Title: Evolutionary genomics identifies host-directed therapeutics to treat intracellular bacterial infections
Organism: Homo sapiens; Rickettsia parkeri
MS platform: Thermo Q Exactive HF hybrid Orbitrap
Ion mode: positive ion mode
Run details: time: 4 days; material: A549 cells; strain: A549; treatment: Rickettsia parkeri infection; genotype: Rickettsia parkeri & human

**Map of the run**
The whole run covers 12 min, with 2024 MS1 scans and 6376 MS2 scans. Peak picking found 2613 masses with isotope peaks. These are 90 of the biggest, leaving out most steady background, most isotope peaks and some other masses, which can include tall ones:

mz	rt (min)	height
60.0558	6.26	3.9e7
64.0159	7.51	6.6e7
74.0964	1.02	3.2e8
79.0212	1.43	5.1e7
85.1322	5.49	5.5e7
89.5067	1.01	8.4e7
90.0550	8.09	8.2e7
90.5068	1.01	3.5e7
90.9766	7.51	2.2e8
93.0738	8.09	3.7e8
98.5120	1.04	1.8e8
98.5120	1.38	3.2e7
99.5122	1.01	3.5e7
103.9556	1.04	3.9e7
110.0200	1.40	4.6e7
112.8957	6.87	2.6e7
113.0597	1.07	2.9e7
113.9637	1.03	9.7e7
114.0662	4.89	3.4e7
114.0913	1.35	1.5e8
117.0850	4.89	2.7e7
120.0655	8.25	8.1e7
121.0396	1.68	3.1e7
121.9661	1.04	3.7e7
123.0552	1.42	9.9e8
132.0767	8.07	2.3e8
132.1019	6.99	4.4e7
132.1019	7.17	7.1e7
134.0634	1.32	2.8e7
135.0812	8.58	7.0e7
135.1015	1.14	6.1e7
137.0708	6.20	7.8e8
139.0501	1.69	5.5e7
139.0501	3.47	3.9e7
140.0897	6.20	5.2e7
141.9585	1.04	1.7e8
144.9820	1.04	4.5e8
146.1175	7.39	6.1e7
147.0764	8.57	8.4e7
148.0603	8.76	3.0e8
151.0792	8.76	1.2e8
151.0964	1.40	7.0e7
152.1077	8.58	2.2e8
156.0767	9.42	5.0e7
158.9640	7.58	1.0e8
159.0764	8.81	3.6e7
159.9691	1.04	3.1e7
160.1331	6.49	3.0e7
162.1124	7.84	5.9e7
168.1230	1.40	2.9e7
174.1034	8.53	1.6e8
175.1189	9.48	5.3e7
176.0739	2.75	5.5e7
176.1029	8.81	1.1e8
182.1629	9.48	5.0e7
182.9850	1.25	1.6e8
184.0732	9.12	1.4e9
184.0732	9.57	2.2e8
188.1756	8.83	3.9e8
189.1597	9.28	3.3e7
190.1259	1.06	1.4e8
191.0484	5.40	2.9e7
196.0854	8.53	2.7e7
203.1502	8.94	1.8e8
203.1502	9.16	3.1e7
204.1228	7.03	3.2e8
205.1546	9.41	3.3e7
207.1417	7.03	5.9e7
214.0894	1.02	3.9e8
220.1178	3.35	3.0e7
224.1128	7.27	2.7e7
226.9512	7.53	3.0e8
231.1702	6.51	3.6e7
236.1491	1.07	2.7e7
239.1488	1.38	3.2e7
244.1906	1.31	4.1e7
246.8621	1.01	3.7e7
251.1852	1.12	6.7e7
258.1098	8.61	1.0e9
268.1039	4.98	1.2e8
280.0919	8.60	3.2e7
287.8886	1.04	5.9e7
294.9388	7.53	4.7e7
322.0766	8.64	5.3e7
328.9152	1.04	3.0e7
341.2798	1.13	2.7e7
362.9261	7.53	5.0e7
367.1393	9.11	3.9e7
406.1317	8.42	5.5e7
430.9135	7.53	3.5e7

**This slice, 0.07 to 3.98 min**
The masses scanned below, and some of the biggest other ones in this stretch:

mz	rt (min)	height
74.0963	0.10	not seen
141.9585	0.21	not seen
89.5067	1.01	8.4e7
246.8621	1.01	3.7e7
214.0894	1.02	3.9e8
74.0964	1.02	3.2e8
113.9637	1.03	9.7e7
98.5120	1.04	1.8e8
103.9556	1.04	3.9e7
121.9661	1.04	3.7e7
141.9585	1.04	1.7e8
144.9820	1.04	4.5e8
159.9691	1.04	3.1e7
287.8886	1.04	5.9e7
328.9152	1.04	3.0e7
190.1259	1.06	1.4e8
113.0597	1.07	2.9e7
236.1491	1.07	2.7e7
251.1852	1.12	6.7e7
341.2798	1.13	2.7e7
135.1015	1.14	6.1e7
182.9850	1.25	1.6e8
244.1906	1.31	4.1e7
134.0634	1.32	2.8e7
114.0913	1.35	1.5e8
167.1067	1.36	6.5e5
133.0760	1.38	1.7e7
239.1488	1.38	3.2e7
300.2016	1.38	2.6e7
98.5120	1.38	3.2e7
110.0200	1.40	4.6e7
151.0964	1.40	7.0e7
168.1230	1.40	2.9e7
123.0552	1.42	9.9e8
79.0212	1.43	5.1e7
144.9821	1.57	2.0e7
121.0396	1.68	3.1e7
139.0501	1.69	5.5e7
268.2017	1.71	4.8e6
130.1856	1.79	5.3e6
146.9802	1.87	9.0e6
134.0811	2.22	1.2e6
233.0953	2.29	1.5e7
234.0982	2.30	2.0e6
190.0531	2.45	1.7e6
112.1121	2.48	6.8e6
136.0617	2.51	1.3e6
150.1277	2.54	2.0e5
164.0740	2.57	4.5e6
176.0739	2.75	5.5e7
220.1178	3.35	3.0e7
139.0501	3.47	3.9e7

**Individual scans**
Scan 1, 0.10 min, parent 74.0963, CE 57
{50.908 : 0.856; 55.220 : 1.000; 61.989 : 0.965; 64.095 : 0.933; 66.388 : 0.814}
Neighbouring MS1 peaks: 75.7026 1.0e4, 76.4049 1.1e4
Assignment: Tentative composition C4H12N+. Some main peaks are unassigned, so the spectrum may be mixed.

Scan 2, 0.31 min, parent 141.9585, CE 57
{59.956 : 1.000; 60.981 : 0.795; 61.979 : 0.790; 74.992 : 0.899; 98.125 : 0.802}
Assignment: Reads as inorganic or metal-containing ion. Confidence 0.65.

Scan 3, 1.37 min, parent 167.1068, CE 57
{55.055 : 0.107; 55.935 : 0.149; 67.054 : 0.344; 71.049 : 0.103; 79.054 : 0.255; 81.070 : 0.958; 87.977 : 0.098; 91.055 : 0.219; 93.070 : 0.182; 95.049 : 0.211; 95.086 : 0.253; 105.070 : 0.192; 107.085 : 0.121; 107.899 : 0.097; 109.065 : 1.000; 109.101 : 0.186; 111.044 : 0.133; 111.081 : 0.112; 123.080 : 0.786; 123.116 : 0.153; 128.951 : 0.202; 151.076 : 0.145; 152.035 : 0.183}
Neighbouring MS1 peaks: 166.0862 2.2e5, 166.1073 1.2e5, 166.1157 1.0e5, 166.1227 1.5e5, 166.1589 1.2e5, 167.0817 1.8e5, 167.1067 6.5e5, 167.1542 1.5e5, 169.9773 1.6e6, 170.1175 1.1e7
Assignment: Likely formula C10H14O2 ([M+H]+, ion C10H15O2+). Confidence 0.70.
Assigned peaks:
m/z 55.055 C4H7+
m/z 67.054 C5H7+
m/z 71.049 C4H7O+ (loss of C6H8O)
m/z 79.054 C6H7+ (loss of C4H8O2)
m/z 81.070 C6H9+ (loss of C4H6O2)
m/z 91.055 C7H7+ (loss of C3H8O2)
m/z 93.070 C7H9+ (loss of C3H6O2)
m/z 95.049 C6H7O+ (loss of C4H8O)
m/z 95.086 C7H11+ (loss of C3H4O2)
m/z 105.070 C8H9+ (loss of C2H6O2)
m/z 107.085 C8H11+ (loss of C2H4O2)
m/z 109.065 C7H9O+ (loss of C3H6O)
m/z 109.101 C8H13+ (loss of C2H2O2)
m/z 111.044 C6H7O2+ (loss of C4H8)
m/z 111.081 C7H11O+ (loss of C3H4O)
m/z 123.080 C8H11O+ (loss of C2H4O)
m/z 123.116 C9H15+ (loss of CO2)
m/z 151.076 C9H11O2+ (loss of CH4)

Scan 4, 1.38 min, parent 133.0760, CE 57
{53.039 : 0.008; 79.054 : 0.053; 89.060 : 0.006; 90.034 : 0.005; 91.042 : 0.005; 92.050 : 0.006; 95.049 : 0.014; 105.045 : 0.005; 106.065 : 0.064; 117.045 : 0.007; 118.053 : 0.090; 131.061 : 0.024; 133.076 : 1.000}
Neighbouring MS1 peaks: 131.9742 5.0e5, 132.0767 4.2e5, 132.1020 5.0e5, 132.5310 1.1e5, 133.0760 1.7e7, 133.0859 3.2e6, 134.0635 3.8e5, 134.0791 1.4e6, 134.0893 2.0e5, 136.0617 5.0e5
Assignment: Likely 5-Methylbenzimidazole, Cc1ccc2nc[nH]c2c1 (C8H8N2, [M+H]+). Confidence 0.71.
Candidates for C8H8N2 [M+H]+, with the chance of each:
5-Methylbenzimidazole, Cc1ccc2nc[nH]c2c1 0.71
4-methyl-1H-benzimidazole, Cc1cccc2[nH]cnc12 0.08
not listed 0.21
Assigned peaks:
m/z 53.039 C4H5+ (loss of C4H4N2)
m/z 79.054 C6H7+ (loss of C2H2N2)
m/z 90.034 C6H4N+ (loss of C2H5N)
m/z 92.050 C6H6N+ (loss of C2H3N)
m/z 105.045 C6H5N2+ (loss of C2H4)
m/z 106.065 C7H8N+ (loss of HCN)
m/z 117.045 C7H5N2+ (loss of CH4)
m/z 118.053 C7H6N2+•
m/z 133.076 C8H9N2+ (precursor)

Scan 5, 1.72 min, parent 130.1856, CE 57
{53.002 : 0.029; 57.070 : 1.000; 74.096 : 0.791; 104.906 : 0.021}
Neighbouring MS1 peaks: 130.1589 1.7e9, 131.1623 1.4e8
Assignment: Not annotated. The spectrum may be mixed.

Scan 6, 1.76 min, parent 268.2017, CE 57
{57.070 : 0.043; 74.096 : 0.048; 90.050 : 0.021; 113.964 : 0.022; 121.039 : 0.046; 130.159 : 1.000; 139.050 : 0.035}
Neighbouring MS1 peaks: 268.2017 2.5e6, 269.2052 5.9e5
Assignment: Likely formula C14H25N3O2 ([M+H]+, ion C14H26N3O2+). Confidence 0.88.
Assigned peaks:
m/z 57.070 C4H9+
m/z 74.096 C4H12N+
m/z 121.039 C6H5N2O+
m/z 130.159 C8H20N+

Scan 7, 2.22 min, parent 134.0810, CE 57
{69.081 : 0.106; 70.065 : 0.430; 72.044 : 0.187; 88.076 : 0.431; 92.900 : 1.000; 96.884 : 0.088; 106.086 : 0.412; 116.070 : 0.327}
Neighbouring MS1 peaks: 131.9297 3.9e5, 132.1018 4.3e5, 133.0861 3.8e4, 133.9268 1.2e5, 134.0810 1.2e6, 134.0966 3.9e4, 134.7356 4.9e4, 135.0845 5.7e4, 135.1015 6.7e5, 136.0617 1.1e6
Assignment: The ion is C5H12NO3+. Confidence 1.00.
Assigned peaks:
m/z 70.065 C4H8N+ (loss of CH2O2 + H2O)
m/z 72.044 C3H6NO+ (loss of C2H6O2)
m/z 88.076 C4H10NO+ (loss of CH2O2)
m/z 106.086 C4H12NO2+ (loss of CO)
m/z 116.070 C5H10NO2+ (loss of H2O)

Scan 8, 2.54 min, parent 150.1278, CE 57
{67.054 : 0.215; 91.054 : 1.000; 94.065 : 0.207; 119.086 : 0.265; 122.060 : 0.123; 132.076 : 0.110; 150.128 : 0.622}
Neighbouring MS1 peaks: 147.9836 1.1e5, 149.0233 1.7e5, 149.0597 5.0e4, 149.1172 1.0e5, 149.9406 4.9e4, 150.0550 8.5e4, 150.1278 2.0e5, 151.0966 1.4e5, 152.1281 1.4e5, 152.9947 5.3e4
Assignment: Neutral losses: CH5N to 119.086, C4H8 to 94.065, C3H9N to 91.054. Ranked ion formulas (unconfirmed): C10H16N+ 0.90. The first would be C10H15N as [M+H]+. Assuming C10H16N+: assigned ions: 119.086 C9H11+, 94.065 C6H8N+, 91.054 C7H7+, 67.054 C5H7+.

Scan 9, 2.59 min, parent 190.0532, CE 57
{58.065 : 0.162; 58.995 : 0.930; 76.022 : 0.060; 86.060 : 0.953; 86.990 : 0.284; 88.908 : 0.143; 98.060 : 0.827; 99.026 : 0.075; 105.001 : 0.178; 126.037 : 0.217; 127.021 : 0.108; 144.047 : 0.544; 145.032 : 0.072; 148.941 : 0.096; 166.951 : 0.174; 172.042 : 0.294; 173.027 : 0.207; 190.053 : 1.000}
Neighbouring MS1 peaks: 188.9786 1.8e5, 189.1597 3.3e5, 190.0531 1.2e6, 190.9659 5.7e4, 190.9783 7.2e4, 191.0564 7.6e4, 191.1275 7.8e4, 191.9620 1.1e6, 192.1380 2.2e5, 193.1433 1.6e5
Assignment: The ion is C7H12NO3S+. Confidence 0.99.
Assigned peaks:
m/z 58.065 C3H8N+
m/z 58.995 C2H3S+
m/z 76.022 C2H6NS+
m/z 86.060 C4H8NO+
m/z 86.990 C3H3OS+
m/z 98.060 C5H8NO+ (loss of C2H4O2S)
m/z 99.026 C5H7S+ (loss of C2H5NO3)
m/z 105.001 C3H5O2S+ (loss of C4H7NO)
m/z 126.037 C6H8NS+ (loss of CH2O2 + H2O)
m/z 127.021 C6H7OS+ (loss of CH5NO2)
m/z 144.047 C6H10NOS+ (loss of CH2O2)
m/z 145.032 C6H9O2S+ (loss of CH3NO)
m/z 172.042 C7H10NO2S+ (loss of H2O)
m/z 173.027 C7H9O3S+ (loss of NH3)
m/z 190.053 C7H12NO3S+ (precursor)

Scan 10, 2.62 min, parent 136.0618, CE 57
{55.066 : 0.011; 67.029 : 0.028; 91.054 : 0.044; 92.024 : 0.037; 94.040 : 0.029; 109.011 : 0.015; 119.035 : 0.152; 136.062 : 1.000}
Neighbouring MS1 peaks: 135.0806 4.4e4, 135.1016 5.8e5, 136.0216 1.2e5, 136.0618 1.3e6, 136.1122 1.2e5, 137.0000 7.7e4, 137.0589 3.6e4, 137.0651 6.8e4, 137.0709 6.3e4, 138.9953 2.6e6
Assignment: The ion is C5H6N5+. Confidence 1.00. Class: Imidazopyrimidines.
Assigned peaks:
m/z 67.029 C3H3N2+ (loss of C2H3N3)
m/z 92.024 C4H2N3+ (loss of CH4N2)
m/z 94.040 C4H4N3+ (loss of CH2N2)
m/z 119.035 C5H3N4+ (loss of NH3)
m/z 136.062 C5H6N5+ (precursor)

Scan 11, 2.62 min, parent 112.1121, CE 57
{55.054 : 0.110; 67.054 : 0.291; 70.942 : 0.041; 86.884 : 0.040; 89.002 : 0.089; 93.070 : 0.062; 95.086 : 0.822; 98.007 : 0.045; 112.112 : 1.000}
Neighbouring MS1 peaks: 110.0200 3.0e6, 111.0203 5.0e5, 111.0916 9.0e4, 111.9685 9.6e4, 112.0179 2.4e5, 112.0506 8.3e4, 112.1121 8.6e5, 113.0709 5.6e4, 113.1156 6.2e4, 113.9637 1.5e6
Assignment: The ion is C7H14N+. Confidence 1.00.
Assigned peaks:
m/z 55.054 C4H7+ (loss of C3H7N)
m/z 67.054 C5H7+ (loss of C2H7N)
m/z 95.086 C7H11+ (loss of NH3)
m/z 112.112 C7H14N+ (precursor)

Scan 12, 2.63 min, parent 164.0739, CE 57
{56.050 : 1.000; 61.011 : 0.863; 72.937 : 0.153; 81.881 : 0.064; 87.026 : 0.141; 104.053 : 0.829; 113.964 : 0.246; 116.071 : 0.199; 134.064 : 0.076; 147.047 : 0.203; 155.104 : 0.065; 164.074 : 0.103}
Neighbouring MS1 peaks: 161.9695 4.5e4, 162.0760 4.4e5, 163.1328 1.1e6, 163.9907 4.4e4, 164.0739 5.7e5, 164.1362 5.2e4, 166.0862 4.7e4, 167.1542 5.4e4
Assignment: [M+H]+ of C6H13NO2S. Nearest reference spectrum Methionine methyl ester, COC(=O)C(N)CCSC; the fit is partial, so an isomer is as likely. Alternative with the same formula: R-3-Amino-5-(methylthio)pentanoic acid (CSCCC(N)CC(=O)O).
Assigned peaks:
m/z 56.050 C3H6N+
m/z 61.011 C2H5S+
m/z 87.026 C4H7S+ (loss of C2H7NO2)
m/z 104.053 C4H10NS+ (loss of C2H4O2)
m/z 116.071 C5H10NO2+ (loss of CH4S)
m/z 147.047 C6H11O2S+ (loss of NH3)
m/z 164.074 C6H14NO2S+ (precursor)

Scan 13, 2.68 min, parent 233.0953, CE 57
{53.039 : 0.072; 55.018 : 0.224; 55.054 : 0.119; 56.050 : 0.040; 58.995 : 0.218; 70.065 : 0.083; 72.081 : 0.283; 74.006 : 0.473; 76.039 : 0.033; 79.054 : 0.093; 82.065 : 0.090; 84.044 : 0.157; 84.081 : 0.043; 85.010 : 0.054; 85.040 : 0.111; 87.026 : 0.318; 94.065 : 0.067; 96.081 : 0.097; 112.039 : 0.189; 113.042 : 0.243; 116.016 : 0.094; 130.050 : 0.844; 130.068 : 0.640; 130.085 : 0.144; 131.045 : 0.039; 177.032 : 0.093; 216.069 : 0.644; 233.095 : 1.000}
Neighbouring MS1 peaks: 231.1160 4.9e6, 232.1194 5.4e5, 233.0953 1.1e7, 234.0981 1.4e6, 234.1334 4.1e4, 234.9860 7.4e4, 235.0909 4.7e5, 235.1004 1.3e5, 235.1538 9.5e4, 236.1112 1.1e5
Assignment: Likely formula C9H16N2O3S ([M+H]+, ion C9H17N2O3S+). Confidence 0.99.
Assigned peaks:
m/z 53.039 C4H5+
m/z 55.018 C3H3O+
m/z 55.054 C4H7+
m/z 56.050 C3H6N+
m/z 58.995 C2H3S+
m/z 70.065 C4H8N+
m/z 72.081 C4H10N+
m/z 74.006 C2H4NS+
m/z 79.054 C6H7+
m/z 82.065 C5H8N+
m/z 84.044 C4H6NO+
m/z 84.081 C5H10N+
m/z 85.010 C4H5S+
m/z 85.040 C3H5N2O+
m/z 87.026 C4H7S+
m/z 94.065 C6H8N+
m/z 96.081 C6H10N+
m/z 112.039 C5H6NO2+
m/z 113.042 C6H9S+
m/z 116.016 C4H6NOS+
m/z 130.050 C5H8NO3+
m/z 130.068 C6H12NS+
m/z 130.085 C6H12NO2+
m/z 131.045 C4H7N2O3+
m/z 177.032 C5H9N2O3S+ (loss of C4H8)
m/z 216.069 C9H14NO3S+ (loss of NH3)
m/z 233.095 C9H17N2O3S+ (precursor)

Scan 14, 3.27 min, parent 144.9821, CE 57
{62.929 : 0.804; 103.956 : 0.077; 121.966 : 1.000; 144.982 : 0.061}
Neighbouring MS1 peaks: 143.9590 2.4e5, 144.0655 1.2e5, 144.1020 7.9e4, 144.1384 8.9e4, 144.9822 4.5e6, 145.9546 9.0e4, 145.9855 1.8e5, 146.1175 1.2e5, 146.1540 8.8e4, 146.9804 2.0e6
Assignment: Reads as inorganic or metal-containing ion. Confidence 0.80.

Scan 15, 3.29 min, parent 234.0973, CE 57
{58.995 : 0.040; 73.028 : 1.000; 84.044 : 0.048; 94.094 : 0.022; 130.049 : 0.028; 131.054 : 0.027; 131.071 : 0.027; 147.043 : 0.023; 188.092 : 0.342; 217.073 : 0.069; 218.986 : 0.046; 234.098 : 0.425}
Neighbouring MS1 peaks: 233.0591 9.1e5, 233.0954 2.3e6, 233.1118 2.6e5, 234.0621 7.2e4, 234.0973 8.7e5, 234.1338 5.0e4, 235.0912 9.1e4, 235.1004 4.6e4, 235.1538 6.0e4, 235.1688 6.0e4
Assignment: Likely formula C9H15NO6 ([M+H]+, ion C9H16NO6+). Confidence 0.77.
Candidates for C9H15NO6 [M+H]+, with the chance of each:
2-[bis(2-formyloxyethyl)amino]ethyl formate, O=COCCN(CCOC=O)CCOC=O 0.13
3-[bis(2-carboxyethyl)amino]propanoic acid, O=C(O)CCN(CCC(=O)O)CCC(=O)O 0.05
not listed 0.82
Assigned peaks:
m/z 73.028 C3H5O2+
m/z 84.044 C4H6NO+
m/z 188.092 C8H14NO4+ (loss of CH2O2)
m/z 234.098 C9H16NO6+ (precursor)

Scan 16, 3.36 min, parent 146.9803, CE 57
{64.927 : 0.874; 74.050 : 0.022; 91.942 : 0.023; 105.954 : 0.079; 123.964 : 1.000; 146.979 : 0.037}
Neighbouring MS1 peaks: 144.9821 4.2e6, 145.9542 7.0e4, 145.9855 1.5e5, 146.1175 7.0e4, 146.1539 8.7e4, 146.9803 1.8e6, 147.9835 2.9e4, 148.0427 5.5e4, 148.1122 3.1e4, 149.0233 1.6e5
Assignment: Reads as inorganic or metal-containing ion. Confidence 0.80.

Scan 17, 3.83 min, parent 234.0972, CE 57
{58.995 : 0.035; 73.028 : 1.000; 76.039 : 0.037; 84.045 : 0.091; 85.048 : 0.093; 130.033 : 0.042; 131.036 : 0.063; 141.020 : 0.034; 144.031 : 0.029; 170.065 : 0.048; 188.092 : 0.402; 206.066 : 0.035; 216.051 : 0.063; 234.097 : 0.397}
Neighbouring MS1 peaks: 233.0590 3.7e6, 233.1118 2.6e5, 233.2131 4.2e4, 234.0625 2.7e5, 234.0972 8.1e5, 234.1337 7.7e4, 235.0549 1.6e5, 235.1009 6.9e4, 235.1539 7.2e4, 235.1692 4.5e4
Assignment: Likely formula C9H15NO6 ([M+H]+, ion C9H16NO6+). Confidence 0.78.
Candidates for C9H15NO6 [M+H]+, with the chance of each:
2-[bis(2-formyloxyethyl)amino]ethyl formate, O=COCCN(CCOC=O)CCOC=O 0.14
3-[bis(2-carboxyethyl)amino]propanoic acid, O=C(O)CCN(CCC(=O)O)CCC(=O)O 0.05
not listed 0.81
Assigned peaks:
m/z 73.028 C3H5O2+
m/z 84.045 C4H6NO+
m/z 170.065 C4H12NO6+ (loss of C5H4)
m/z 188.092 C8H14NO4+ (loss of CH2O2)
m/z 234.097 C9H16NO6+ (precursor)

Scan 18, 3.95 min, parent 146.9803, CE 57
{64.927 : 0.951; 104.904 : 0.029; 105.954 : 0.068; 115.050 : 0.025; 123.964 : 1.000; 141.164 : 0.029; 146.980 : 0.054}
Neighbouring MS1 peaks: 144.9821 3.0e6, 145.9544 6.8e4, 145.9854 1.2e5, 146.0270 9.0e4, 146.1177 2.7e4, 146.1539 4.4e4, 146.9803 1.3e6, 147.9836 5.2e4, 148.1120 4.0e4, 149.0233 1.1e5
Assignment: Reads as inorganic or metal-containing ion. Confidence 0.80.

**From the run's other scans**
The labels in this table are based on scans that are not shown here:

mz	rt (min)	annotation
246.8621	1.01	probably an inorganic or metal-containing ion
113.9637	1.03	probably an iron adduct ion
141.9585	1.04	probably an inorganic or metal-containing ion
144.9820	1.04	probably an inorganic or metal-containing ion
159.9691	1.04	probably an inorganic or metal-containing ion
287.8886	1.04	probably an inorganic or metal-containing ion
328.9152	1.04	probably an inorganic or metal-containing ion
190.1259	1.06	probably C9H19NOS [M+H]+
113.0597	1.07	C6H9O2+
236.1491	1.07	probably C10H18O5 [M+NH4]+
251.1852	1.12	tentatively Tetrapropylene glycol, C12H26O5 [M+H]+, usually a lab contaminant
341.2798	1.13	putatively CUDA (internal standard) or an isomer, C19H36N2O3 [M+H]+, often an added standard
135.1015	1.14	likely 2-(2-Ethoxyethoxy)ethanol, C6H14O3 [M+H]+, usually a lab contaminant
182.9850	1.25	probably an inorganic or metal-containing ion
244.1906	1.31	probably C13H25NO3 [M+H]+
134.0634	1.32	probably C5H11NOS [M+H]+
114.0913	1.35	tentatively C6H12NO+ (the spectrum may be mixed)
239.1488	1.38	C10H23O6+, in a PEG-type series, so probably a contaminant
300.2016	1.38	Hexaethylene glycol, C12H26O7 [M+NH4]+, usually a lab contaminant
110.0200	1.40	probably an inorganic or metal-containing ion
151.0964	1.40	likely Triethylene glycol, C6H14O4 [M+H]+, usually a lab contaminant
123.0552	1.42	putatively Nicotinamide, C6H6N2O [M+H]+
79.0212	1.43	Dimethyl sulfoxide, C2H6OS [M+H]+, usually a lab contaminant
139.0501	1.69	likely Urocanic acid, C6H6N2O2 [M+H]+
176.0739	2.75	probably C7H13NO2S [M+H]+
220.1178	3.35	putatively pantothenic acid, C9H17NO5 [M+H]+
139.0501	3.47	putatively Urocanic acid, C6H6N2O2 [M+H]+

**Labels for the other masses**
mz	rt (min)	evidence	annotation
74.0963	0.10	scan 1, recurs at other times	tentatively C4H12N+ (the spectrum may be mixed) (not in the survey scan, so doubtful) (perhaps background, or a peak's tail)
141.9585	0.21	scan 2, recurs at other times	probably an inorganic or metal-containing ion (not in the survey scan, so doubtful) (perhaps background, or a peak's tail)
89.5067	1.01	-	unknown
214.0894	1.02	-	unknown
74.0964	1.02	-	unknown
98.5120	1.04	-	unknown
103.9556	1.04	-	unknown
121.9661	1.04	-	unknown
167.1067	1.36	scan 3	probably C10H14O2 [M+H]+
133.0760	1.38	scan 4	likely 5-Methylbenzimidazole, C8H8N2 [M+H]+
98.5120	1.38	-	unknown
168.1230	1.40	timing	probably [M+NH4]+ of the molecule that gives 151.0964 (likely Triethylene glycol), usually a lab contaminant
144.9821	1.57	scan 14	probably an inorganic or metal-containing ion
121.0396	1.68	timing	probably [M+H-H2O]+ of the molecule that gives 139.0501 (likely Urocanic acid)
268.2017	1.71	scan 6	probably C14H25N3O2 [M+H]+
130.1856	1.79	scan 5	unknown
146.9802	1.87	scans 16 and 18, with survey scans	probably an isotope peak of 144.9821
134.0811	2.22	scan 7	C5H12NO3+
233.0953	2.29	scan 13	probably C9H16N2O3S [M+H]+
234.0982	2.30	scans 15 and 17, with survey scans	probably an isotope peak of 233.0953, and not the ion that its scan alone suggests
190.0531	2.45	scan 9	C7H12NO3S+
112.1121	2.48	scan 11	C7H14N+
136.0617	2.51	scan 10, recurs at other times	C5H6N5+ (perhaps background, or a peak's tail)
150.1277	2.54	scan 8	unknown
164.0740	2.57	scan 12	tentatively Methionine methyl ester or an isomer, C6H13NO2S [M+H]+

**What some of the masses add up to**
- At 1.40 min, 2 masses probably come from one molecule, likely Triethylene glycol (C6H14O4), usually a lab contaminant: 151.0964 [M+H]+ and 168.1230 [M+NH4]+.
- At 1.69 min, 2 masses probably come from one molecule, likely Urocanic acid (C6H6N2O2): 139.0501 [M+H]+ and 121.0396 [M+H-H2O]+.